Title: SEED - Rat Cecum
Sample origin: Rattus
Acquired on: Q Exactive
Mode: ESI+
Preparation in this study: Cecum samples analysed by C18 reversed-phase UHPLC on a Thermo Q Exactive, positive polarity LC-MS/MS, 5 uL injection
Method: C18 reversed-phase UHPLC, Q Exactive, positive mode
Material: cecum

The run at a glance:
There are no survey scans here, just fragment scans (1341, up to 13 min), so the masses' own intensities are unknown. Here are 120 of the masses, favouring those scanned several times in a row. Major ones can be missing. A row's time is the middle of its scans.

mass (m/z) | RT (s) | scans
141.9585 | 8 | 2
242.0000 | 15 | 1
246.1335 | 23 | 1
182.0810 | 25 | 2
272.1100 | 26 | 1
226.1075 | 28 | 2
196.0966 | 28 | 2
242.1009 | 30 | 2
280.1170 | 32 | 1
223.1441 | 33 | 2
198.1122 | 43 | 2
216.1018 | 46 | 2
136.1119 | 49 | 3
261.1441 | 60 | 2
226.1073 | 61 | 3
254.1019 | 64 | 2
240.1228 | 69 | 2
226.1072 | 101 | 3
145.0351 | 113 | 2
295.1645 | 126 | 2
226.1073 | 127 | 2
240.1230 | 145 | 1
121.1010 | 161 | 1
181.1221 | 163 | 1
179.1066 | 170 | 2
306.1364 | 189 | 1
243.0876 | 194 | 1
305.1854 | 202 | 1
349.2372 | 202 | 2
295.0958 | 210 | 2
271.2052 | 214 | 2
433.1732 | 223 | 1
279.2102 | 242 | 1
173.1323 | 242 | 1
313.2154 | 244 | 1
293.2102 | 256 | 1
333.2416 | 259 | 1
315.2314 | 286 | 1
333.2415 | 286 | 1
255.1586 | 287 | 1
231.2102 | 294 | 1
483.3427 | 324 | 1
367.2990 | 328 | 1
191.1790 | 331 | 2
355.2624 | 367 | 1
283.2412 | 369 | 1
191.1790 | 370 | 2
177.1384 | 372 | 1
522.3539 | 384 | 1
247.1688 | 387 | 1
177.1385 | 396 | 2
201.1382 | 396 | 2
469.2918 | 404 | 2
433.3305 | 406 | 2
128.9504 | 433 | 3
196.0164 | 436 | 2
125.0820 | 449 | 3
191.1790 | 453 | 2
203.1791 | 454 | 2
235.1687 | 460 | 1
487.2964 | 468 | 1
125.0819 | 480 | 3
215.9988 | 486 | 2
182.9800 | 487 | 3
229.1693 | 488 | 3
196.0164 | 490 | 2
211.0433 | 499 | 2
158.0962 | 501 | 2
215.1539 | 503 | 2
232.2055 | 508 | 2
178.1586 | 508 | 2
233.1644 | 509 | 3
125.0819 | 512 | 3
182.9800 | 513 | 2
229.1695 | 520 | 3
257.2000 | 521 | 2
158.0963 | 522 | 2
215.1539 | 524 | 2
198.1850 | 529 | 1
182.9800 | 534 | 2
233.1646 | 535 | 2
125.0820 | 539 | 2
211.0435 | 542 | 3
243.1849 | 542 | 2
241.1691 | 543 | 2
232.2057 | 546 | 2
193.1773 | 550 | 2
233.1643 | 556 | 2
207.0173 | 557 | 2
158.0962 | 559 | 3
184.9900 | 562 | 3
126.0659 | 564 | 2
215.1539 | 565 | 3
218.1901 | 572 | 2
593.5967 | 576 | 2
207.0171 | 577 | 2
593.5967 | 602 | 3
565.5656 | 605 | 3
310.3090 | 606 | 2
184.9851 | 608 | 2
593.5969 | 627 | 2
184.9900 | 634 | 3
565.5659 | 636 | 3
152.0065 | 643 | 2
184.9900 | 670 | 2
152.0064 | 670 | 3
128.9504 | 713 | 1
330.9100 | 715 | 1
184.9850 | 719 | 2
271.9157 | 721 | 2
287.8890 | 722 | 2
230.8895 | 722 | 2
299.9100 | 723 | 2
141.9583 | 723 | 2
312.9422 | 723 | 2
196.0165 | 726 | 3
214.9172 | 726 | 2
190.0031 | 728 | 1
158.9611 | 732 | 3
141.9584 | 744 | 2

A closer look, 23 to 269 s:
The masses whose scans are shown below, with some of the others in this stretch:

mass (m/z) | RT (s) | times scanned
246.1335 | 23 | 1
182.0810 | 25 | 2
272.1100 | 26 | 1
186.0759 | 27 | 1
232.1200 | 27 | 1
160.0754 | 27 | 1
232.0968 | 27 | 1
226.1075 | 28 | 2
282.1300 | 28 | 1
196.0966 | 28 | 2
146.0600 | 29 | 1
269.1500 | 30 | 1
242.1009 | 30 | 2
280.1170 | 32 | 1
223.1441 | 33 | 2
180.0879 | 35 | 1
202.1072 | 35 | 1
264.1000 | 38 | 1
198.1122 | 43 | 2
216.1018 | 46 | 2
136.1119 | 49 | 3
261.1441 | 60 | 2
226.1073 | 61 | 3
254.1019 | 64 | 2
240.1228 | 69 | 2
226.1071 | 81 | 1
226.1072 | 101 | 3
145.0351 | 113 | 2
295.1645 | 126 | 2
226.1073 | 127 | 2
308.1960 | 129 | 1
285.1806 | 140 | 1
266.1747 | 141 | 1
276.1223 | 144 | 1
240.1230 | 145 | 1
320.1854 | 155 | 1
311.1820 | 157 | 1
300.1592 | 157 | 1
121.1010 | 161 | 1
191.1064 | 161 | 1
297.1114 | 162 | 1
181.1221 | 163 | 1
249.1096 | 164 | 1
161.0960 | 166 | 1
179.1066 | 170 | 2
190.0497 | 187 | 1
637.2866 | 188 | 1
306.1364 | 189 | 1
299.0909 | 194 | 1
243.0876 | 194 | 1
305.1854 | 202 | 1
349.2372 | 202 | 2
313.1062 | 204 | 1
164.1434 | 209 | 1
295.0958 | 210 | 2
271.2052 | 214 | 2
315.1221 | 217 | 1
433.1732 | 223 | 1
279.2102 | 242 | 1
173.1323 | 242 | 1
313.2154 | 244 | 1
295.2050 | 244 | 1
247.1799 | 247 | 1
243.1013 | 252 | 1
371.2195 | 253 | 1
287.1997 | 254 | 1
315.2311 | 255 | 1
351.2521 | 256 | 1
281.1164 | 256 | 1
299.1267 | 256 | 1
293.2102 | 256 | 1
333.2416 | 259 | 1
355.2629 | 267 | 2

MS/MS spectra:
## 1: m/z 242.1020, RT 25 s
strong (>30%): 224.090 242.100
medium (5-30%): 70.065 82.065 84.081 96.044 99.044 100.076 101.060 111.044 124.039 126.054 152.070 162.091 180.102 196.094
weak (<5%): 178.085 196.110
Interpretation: Small ions: 152.070 C8H10NO2+, 124.039 C6H6NO2+, 101.060 C5H9O2+, 100.076 C5H10NO+, 96.044 C5H6NO+, 84.081 C5H10N+, 82.065 C5H8N+, 70.065 C4H8N+. Commonly read as 84.081 (lysine or pipecolate immonium), though other structures fit. Formula: undetermined. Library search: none.

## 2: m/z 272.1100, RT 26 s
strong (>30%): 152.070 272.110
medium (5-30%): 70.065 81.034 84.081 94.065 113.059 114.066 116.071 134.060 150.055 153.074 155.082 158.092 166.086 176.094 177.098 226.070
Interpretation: Best ion formula, uncertain: C10H19NNaO6+. This ion alone may not settle the call. Estimated probability 0.88.
Peak formulas, by exact mass: 70.065 C4H8N+; 81.034 C5H5O+; 84.081 C5H10N+; 94.065 C6H8N+; 113.059 C6H9O2+; 116.071 C5H10NO2+; 134.060 C8H8NO+; 150.055 C8H8NO2+; 152.070 C8H10NO2+; 166.086 C9H12NO2+; 272.110 precursor

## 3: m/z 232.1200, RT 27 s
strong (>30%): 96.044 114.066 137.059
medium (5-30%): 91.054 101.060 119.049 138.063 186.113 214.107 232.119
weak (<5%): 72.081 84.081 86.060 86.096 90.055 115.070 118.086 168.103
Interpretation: Small ions: 114.066 C4H8N3O+, 96.044 C5H6NO+. Formula: undetermined. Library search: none.

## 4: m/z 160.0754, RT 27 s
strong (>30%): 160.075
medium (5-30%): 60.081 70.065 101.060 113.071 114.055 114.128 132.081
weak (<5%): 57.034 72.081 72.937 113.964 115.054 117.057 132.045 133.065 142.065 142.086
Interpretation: Likely formula C10H9NO ([M+H]+, ion C10H10NO+).

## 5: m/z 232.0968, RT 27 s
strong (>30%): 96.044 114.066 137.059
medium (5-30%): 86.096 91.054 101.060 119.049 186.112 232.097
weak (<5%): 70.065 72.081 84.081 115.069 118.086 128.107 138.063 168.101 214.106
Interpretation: Best ion formula, uncertain: C13H14NO3+. Estimated probability 0.58.
Peak formulas, by exact mass: 91.054 C7H7+; 96.044 C5H6NO+; 101.060 C5H9O2+; 119.049 C8H7O+; 137.059 C8H9O2+; 232.097 precursor
Candidates for C13H14NO3 [M]+, with the chance of each: Oc1ccc[n+](CCc2ccc(O)c(O)c2)c1 (in silico) 0.18; not listed 0.82

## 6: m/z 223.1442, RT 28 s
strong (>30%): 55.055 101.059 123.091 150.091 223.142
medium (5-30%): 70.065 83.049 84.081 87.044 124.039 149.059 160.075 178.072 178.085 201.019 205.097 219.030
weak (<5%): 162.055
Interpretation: Best ion formula, uncertain: C12H19N2O2+. This scan alone may not settle the call. Estimated probability 0.90.
Peak formulas, by exact mass: 55.055 C4H7+; 70.065 C4H8N+; 83.049 C5H7O+; 84.081 C5H10N+; 87.044 C4H7O2+; 101.059 C5H9O2+; 123.091 C7H11N2+; 124.039 C6H6NO2+; 149.059 C9H9O2+; 150.091 C9H12NO+; 160.075 C10H10NO+; 178.085 C10H12NO2+; 223.142 precursor

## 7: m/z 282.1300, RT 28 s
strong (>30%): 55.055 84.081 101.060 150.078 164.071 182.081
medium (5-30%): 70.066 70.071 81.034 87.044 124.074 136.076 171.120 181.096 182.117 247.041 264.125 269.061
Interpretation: Small ions: 101.060 C5H9O2+, 87.044 C4H7O2+, 84.081 C5H10N+, 81.034 C5H5O+, 70.066 C4H8N+, 55.055 C4H7+. Commonly read as 84.081 (lysine or pipecolate immonium), 70.066 (proline immonium), though other structures fit. Formula: undetermined. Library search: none.

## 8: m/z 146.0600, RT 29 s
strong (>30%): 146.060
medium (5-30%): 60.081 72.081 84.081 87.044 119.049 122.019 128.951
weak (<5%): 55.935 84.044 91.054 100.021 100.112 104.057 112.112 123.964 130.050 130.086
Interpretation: Best ion formula, uncertain: C9H8NO+. This scan alone may not settle the call.

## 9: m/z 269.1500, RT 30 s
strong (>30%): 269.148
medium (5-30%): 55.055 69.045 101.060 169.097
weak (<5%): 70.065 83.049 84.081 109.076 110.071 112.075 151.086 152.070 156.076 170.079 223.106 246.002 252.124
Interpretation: Candidate ion formulas, none certain: C13H21N2O4+, score 0.60. If right, neutral C13H20N2O4, [M+H]+. Assuming C13H21N2O4+: assigned product ions: 252.124 C13H18NO4+, 169.097 C8H13N2O2+, 152.070 C8H10NO2+, 151.086 C8H11N2O+, 109.076 C6H9N2+, 101.060 C5H9O2+, 84.081 C5H10N+, 83.049 C5H7O+, 70.065 C4H8N+, 69.045 C3H5N2+, 55.055 C4H7+. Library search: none.

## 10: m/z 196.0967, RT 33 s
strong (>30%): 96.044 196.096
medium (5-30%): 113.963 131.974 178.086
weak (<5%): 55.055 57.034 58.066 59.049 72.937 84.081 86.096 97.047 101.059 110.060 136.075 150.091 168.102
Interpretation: Ion formula C10H14NO3+; adduct and structure open. Estimated probability 0.97.
Peak formulas, by exact mass: 59.049 C3H7O+; 96.044 C5H6NO+; 101.059 C5H9O2+; 136.075 C8H10NO+; 168.102 C9H14NO2+; 178.086 C10H12NO2+; 196.096 precursor
Candidates for C10H13NO3 [M+H]+, with the chance of each: 5-(4-oxo-1-pyridinyl)pentanoic acid, O=C(O)CCCCn1ccc(=O)cc1 0.15; O=C([O-])CCCC[n+]1cccc(O)c1 (in silico) 0.04; not listed 0.81

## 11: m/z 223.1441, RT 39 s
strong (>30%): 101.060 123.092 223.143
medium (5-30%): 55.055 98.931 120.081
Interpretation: Ion formula C12H19N2O2+; adduct and structure open. Estimated probability 0.98.
Peak formulas, by exact mass: 55.055 C4H7+; 101.060 C5H9O2+; 120.081 C8H10N+; 123.092 C7H11N2+; 223.143 precursor
Candidates for C12H19N2O2 [M]+, with the chance of each: CN(C)c1cc[n+](CCCCC(=O)O)cc1 (in silico) 0.14; not listed 0.86

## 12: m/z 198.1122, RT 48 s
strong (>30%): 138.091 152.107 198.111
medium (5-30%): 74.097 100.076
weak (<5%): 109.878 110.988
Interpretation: Ion formula C10H16NO3+; adduct and structure open. Estimated probability 1.00.
Peak formulas, by exact mass: 74.097 C4H12N+; 100.076 C5H10NO+; 138.091 C8H12NO+; 152.107 C9H14NO+; 198.111 precursor

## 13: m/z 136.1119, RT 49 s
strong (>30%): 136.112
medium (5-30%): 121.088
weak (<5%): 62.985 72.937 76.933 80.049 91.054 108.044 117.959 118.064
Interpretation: Ion formula C9H14N+; adduct and structure open. Estimated probability 1.00.
Peak formulas, by exact mass: 80.049 C5H6N+; 91.054 C7H7+; 121.088 C8H11N+•; 136.112 precursor

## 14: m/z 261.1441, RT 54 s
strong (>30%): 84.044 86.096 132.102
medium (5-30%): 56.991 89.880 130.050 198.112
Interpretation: Neutral formula C11H20N2O5 ([M+H]+); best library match gamma-Glutamylleucine, SMILES CC(C)CC(NC(=O)CCC(N)C(=O)O)C(=O)O. Stereochemistry is not determined. Belongs to Organic acids and derivatives > Carboxylic acids and derivatives.
Peak formulas, by exact mass: 84.044 C4H6NO+; 86.096 C5H12N+; 130.050 C5H8NO3+; 132.102 C6H14NO2+; 198.112 C10H16NO3+

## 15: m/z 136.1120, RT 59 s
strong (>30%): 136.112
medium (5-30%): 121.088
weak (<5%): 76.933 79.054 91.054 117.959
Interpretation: Ion formula C9H14N+; adduct and structure open. Estimated probability 1.00.
Peak formulas, by exact mass: 79.054 C6H7+; 91.054 C7H7+; 121.088 C8H11N+•; 136.112 precursor

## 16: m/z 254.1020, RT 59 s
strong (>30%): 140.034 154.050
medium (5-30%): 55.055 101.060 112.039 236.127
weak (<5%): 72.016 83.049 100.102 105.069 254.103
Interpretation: Likely formula C12H15NO5 ([M+H]+, ion C12H16NO5+). Estimated probability 0.81.
Peak formulas, by exact mass: 55.055 C4H7+; 101.060 C5H9O2+; 105.069 C8H9+; 112.039 C5H6NO2+; 140.034 C6H6NO3+; 154.050 C7H8NO3+; 254.103 precursor

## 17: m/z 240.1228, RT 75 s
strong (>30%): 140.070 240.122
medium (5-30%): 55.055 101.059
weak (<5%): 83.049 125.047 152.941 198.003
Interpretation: Ion formula C12H18NO4+; adduct and structure open. Estimated probability 0.99.
Peak formulas, by exact mass: 55.055 C4H7+; 83.049 C5H7O+; 101.059 C5H9O2+; 140.070 C7H10NO2+; 240.122 precursor

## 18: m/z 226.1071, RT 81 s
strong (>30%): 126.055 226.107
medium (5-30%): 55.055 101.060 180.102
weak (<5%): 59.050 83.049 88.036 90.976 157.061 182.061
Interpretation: Best ion formula, uncertain: C11H16NO4+. Estimated probability 0.63.
Peak formulas, by exact mass: 55.055 C4H7+; 59.050 C3H7O+; 83.049 C5H7O+; 101.060 C5H9O2+; 126.055 C6H8NO2+; 180.102 C10H14NO2+; 226.107 precursor
Candidates for C11H15NO4 [M+H]+, with the chance of each: 5-(3-hydroxy-2-methyl-4-oxo-1-pyridinyl)pentanoic acid, Cc1c(O)c(=O)ccn1CCCCC(=O)O 0.35; not listed 0.65

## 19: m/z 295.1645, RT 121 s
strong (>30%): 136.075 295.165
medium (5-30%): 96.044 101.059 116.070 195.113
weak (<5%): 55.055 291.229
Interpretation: Ion formula C15H23N2O4+; adduct and structure open. Estimated probability 0.99.
Peak formulas, by exact mass: 55.055 C4H7+; 96.044 C5H6NO+; 101.059 C5H9O2+; 116.070 C5H10NO2+; 136.075 C8H10NO+; 195.113 C10H15N2O2+; 295.165 precursor

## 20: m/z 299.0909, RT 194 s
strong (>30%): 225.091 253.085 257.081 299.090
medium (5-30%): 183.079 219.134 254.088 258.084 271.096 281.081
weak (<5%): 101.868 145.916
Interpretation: Ion formula C17H15O5+; adduct and structure open. Estimated probability 1.00.
Peak formulas, by exact mass: 183.079 C13H11O+; 225.091 C15H13O2+; 253.085 C16H13O3+; 257.081 C15H13O4+; 271.096 C16H15O4+; 281.081 C17H13O4+; 299.090 precursor

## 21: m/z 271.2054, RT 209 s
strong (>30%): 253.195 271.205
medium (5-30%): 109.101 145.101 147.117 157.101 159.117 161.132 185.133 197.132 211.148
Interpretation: Ion formula C19H27O+; adduct and structure open. Estimated probability 1.00. Class: Steroids and steroid derivatives.
Peak formulas, by exact mass: 109.101 C8H13+; 145.101 C11H13+; 147.117 C11H15+; 157.101 C12H13+; 159.117 C12H15+; 161.132 C12H17+; 185.133 C14H17+; 197.132 C15H17+; 211.148 C16H19+; 253.195 C19H25+; 271.205 precursor
Candidates for C19H26O [M+H]+, with the chance of each: CC12CCC3C(C=CC4=CCCCC43C)C1CCC2=O 0.26; CC12CCC=C1C1=C(CC2)C2(C)CCC(=O)CC2CC1 (in silico) 0.03; not listed 0.71

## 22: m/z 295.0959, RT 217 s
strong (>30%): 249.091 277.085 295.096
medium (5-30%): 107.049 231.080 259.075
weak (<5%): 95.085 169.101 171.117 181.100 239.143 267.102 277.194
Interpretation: Ion formula C18H15O4+; adduct and structure open. Estimated probability 0.99.
Peak formulas, by exact mass: 107.049 C7H7O+; 181.100 C14H13+; 231.080 C17H11O+; 249.091 C17H13O2+; 259.075 C18H11O2+; 267.102 C17H15O3+; 277.085 C18H13O3+; 295.096 precursor

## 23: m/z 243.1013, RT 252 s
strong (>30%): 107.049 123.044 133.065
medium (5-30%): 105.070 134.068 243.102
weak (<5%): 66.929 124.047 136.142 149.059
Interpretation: [M+H]+, C15H14O3, C1(c2ccc(O)cc2)COc2cc(O)ccc2C1, Equol [level 2]. Belongs to Phenylpropanoids and polyketides / Isoflavonoids.
Peak formulas, by exact mass: 105.070 C8H9+; 107.049 C7H7O+ hydroxybenzyl; 123.044 C7H7O2+; 133.065 C9H9O+; 149.059 C9H9O2+; 243.102 precursor

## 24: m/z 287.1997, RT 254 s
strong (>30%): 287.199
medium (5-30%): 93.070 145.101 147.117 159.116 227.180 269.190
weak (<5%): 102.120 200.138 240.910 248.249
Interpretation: Ion formula C19H27O2+; adduct and structure open. Estimated probability 1.00.
Peak formulas, by exact mass: 93.070 C7H9+; 145.101 C11H13+; 147.117 C11H15+; 159.116 C12H15+; 227.180 C17H23+; 269.190 C19H25O+; 287.199 precursor
Candidates for C19H26O2 [M+H]+, with the chance of each: CC12CCC(=O)CC1CCC1C2CCC23CC12CCC3=O 0.17; CC12CCC3C(CCC4=CCCCC43C=O)C1CCC2=O 0.07; CC12CCC3C(CC=C4CCCC(=O)C43C)C1CCC2=O 0.06; not listed 0.70

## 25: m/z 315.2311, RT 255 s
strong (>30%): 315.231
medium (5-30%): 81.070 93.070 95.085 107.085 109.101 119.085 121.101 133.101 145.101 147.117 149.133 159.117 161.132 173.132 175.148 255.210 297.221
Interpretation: Ion formula C21H31O2+; adduct and structure open. Estimated probability 1.00.
Peak formulas, by exact mass: 81.070 C6H9+; 93.070 C7H9+; 95.085 C7H11+; 107.085 C8H11+; 109.101 C8H13+; 119.085 C9H11+; 121.101 C9H13+; 133.101 C10H13+; 145.101 C11H13+; 147.117 C11H15+; 149.133 C11H17+; 159.117 C12H15+; 161.132 C12H17+; 173.132 C13H17+; 175.148 C13H19+; 255.210 C19H27+; 297.221 C21H29O+; 315.231 precursor

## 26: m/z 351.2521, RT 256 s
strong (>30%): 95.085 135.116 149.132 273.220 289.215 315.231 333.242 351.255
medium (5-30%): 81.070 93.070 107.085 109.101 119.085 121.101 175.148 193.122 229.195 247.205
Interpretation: Ion formula C21H35O4+; adduct and structure open. Estimated probability 0.99.
Peak formulas, by exact mass: 81.070 C6H9+; 93.070 C7H9+; 95.085 C7H11+; 107.085 C8H11+; 109.101 C8H13+; 119.085 C9H11+; 121.101 C9H13+; 135.116 C10H15+; 149.132 C11H17+; 175.148 C13H19+; 193.122 C12H17O2+; 229.195 C17H25+; 247.205 C17H27O+; 273.220 C19H29O+; 289.215 C19H29O2+; 315.231 C21H31O2+; 333.242 C21H33O3+; 351.255 precursor
Candidates, with the chance of each: CC12CCC(O)CC1CCC1C2CCC2(C)C1CCC2(O)CC(=O)O as [M+H]+ 0.18; Beta-Cortol, CC12CCC(O)CC1CCC1C2C(O)CC2(C)C1CCC2(O)C(O)CO as [M+H-H2O]+ 0.05; not listed 0.77

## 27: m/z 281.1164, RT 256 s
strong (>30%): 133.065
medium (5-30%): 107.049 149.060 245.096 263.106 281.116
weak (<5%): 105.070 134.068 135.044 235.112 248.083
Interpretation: Ion formula C18H17O3+; adduct and structure open. Estimated probability 0.98. Class: Furanoid lignans.
Peak formulas, by exact mass: 107.049 C7H7O+; 133.065 C9H9O+; 149.060 C9H9O2+; 245.096 C18H13O+; 263.106 C18H15O2+; 281.116 precursor

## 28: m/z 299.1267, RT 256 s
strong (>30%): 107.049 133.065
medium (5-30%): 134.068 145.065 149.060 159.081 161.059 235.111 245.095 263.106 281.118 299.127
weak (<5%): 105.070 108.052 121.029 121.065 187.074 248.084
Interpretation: Enterolactone, C18H18O4, [M+H]+, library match (level 2). SMILES O=C1OCC(Cc2cccc(O)c2)C1Cc1cccc(O)c1 Regioisomers cannot be ruled out by MS2. Compound class: Furanoid lignans.
Peak formulas, by exact mass: 105.070 C8H9+; 107.049 C7H7O+; 121.029 C7H5O2+; 121.065 C8H9O+; 133.065 C9H9O+; 145.065 C10H9O+; 149.060 C9H9O2+; 159.081 C11H11O+; 161.059 C10H9O2+; 187.074 C12H11O2+; 235.111 C17H15O+; 245.095 C18H13O+; 263.106 C18H15O2+; 281.118 C18H17O3+; 299.127 precursor

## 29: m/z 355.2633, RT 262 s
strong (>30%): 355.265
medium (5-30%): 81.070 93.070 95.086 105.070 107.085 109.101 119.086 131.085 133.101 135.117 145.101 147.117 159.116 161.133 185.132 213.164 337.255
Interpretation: Likely formula C24H38O4 ([M+H-2H2O]+, ion C24H35O2+). Estimated probability 0.76. Class: Steroids and steroid derivatives.
Peak formulas, by exact mass: 81.070 C6H9+; 93.070 C7H9+; 95.086 C7H11+; 105.070 C8H9+; 107.085 C8H11+; 109.101 C8H13+; 119.086 C9H11+; 131.085 C10H11+; 133.101 C10H13+; 135.117 C10H15+; 145.101 C11H13+; 147.117 C11H15+; 159.116 C12H15+; 161.133 C12H17+; 185.132 C14H17+; 213.164 C16H21+; 355.265 precursor
Candidates for C24H38O4 [M+H-2H2O]+, with the chance of each: CC(CCC(=O)O)C1CCC2C3C(O)CC4CCC=CC4(C)C3CC(O)C12C 0.05; Apocholic acid, CC(CCC(=O)O)C1CCC2=C3CCC4CC(O)CCC4(C)C3CC(O)C21C 0.05; not listed 0.90

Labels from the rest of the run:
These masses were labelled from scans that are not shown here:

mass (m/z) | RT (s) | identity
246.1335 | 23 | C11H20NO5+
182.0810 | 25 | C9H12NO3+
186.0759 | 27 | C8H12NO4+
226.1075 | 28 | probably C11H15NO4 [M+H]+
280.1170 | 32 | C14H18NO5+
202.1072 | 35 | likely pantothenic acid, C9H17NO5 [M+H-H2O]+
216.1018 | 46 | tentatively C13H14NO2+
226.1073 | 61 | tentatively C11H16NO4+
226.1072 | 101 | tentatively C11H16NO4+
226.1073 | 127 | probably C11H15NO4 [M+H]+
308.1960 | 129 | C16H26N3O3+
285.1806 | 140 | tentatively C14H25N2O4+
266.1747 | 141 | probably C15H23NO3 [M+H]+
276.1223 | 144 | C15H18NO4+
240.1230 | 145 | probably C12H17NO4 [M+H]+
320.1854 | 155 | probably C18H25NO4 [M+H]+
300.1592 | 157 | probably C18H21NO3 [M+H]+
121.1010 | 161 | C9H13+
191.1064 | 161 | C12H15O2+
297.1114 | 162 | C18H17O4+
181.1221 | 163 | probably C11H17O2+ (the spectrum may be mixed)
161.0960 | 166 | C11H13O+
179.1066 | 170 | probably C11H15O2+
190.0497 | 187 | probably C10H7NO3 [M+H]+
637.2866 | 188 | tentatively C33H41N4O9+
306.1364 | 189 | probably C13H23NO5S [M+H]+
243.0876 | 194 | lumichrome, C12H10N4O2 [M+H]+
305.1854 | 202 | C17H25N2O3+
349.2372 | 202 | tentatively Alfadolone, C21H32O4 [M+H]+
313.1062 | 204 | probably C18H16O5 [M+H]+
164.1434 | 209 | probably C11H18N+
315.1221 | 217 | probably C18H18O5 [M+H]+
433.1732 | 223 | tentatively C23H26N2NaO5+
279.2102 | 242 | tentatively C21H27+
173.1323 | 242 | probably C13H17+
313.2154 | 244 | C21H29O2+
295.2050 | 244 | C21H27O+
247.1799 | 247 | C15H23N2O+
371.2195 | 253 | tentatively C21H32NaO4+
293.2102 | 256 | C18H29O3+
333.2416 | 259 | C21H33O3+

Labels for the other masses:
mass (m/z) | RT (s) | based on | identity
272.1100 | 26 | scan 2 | tentatively C10H19NNaO6+
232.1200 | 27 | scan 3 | unknown
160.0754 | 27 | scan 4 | probably C10H9NO [M+H]+
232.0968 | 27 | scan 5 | tentatively C13H14NO3+
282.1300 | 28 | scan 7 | unknown
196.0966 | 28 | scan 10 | C10H14NO3+
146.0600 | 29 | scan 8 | tentatively C9H8NO+
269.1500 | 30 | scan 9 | unknown
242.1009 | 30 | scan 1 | unknown
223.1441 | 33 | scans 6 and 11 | tentatively C12H19N2O2+
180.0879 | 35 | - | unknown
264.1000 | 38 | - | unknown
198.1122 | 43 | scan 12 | C10H16NO3+
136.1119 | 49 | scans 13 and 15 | C9H14N+
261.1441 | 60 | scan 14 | putatively gamma-Glutamylleucine or an isomer, C11H20N2O5 [M+H]+
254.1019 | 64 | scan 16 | probably C12H15NO5 [M+H]+
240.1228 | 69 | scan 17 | C12H18NO4+
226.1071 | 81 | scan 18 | tentatively C11H16NO4+
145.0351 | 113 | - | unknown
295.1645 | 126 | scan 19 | C15H23N2O4+
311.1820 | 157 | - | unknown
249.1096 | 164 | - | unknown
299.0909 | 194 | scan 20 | C17H15O5+
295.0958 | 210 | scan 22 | C18H15O4+
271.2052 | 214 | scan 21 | C19H27O+
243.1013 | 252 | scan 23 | putatively Equol, C15H14O3 [M+H]+
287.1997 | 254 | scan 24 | C19H27O2+
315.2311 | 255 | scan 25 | C21H31O2+
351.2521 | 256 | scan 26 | C21H35O4+
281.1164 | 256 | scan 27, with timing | probably [M+H-H2O]+ of the molecule that gives 299.1267 (putatively Enterolactone)
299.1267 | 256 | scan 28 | putatively Enterolactone, C18H18O4 [M+H]+
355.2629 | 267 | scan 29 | probably C24H38O4 [M+H-2H2O]+

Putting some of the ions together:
- At 256 s, 2 masses probably come from one molecule, putatively Enterolactone (C18H18O4): 299.1267 [M+H]+ and 281.1164 [M+H-H2O]+.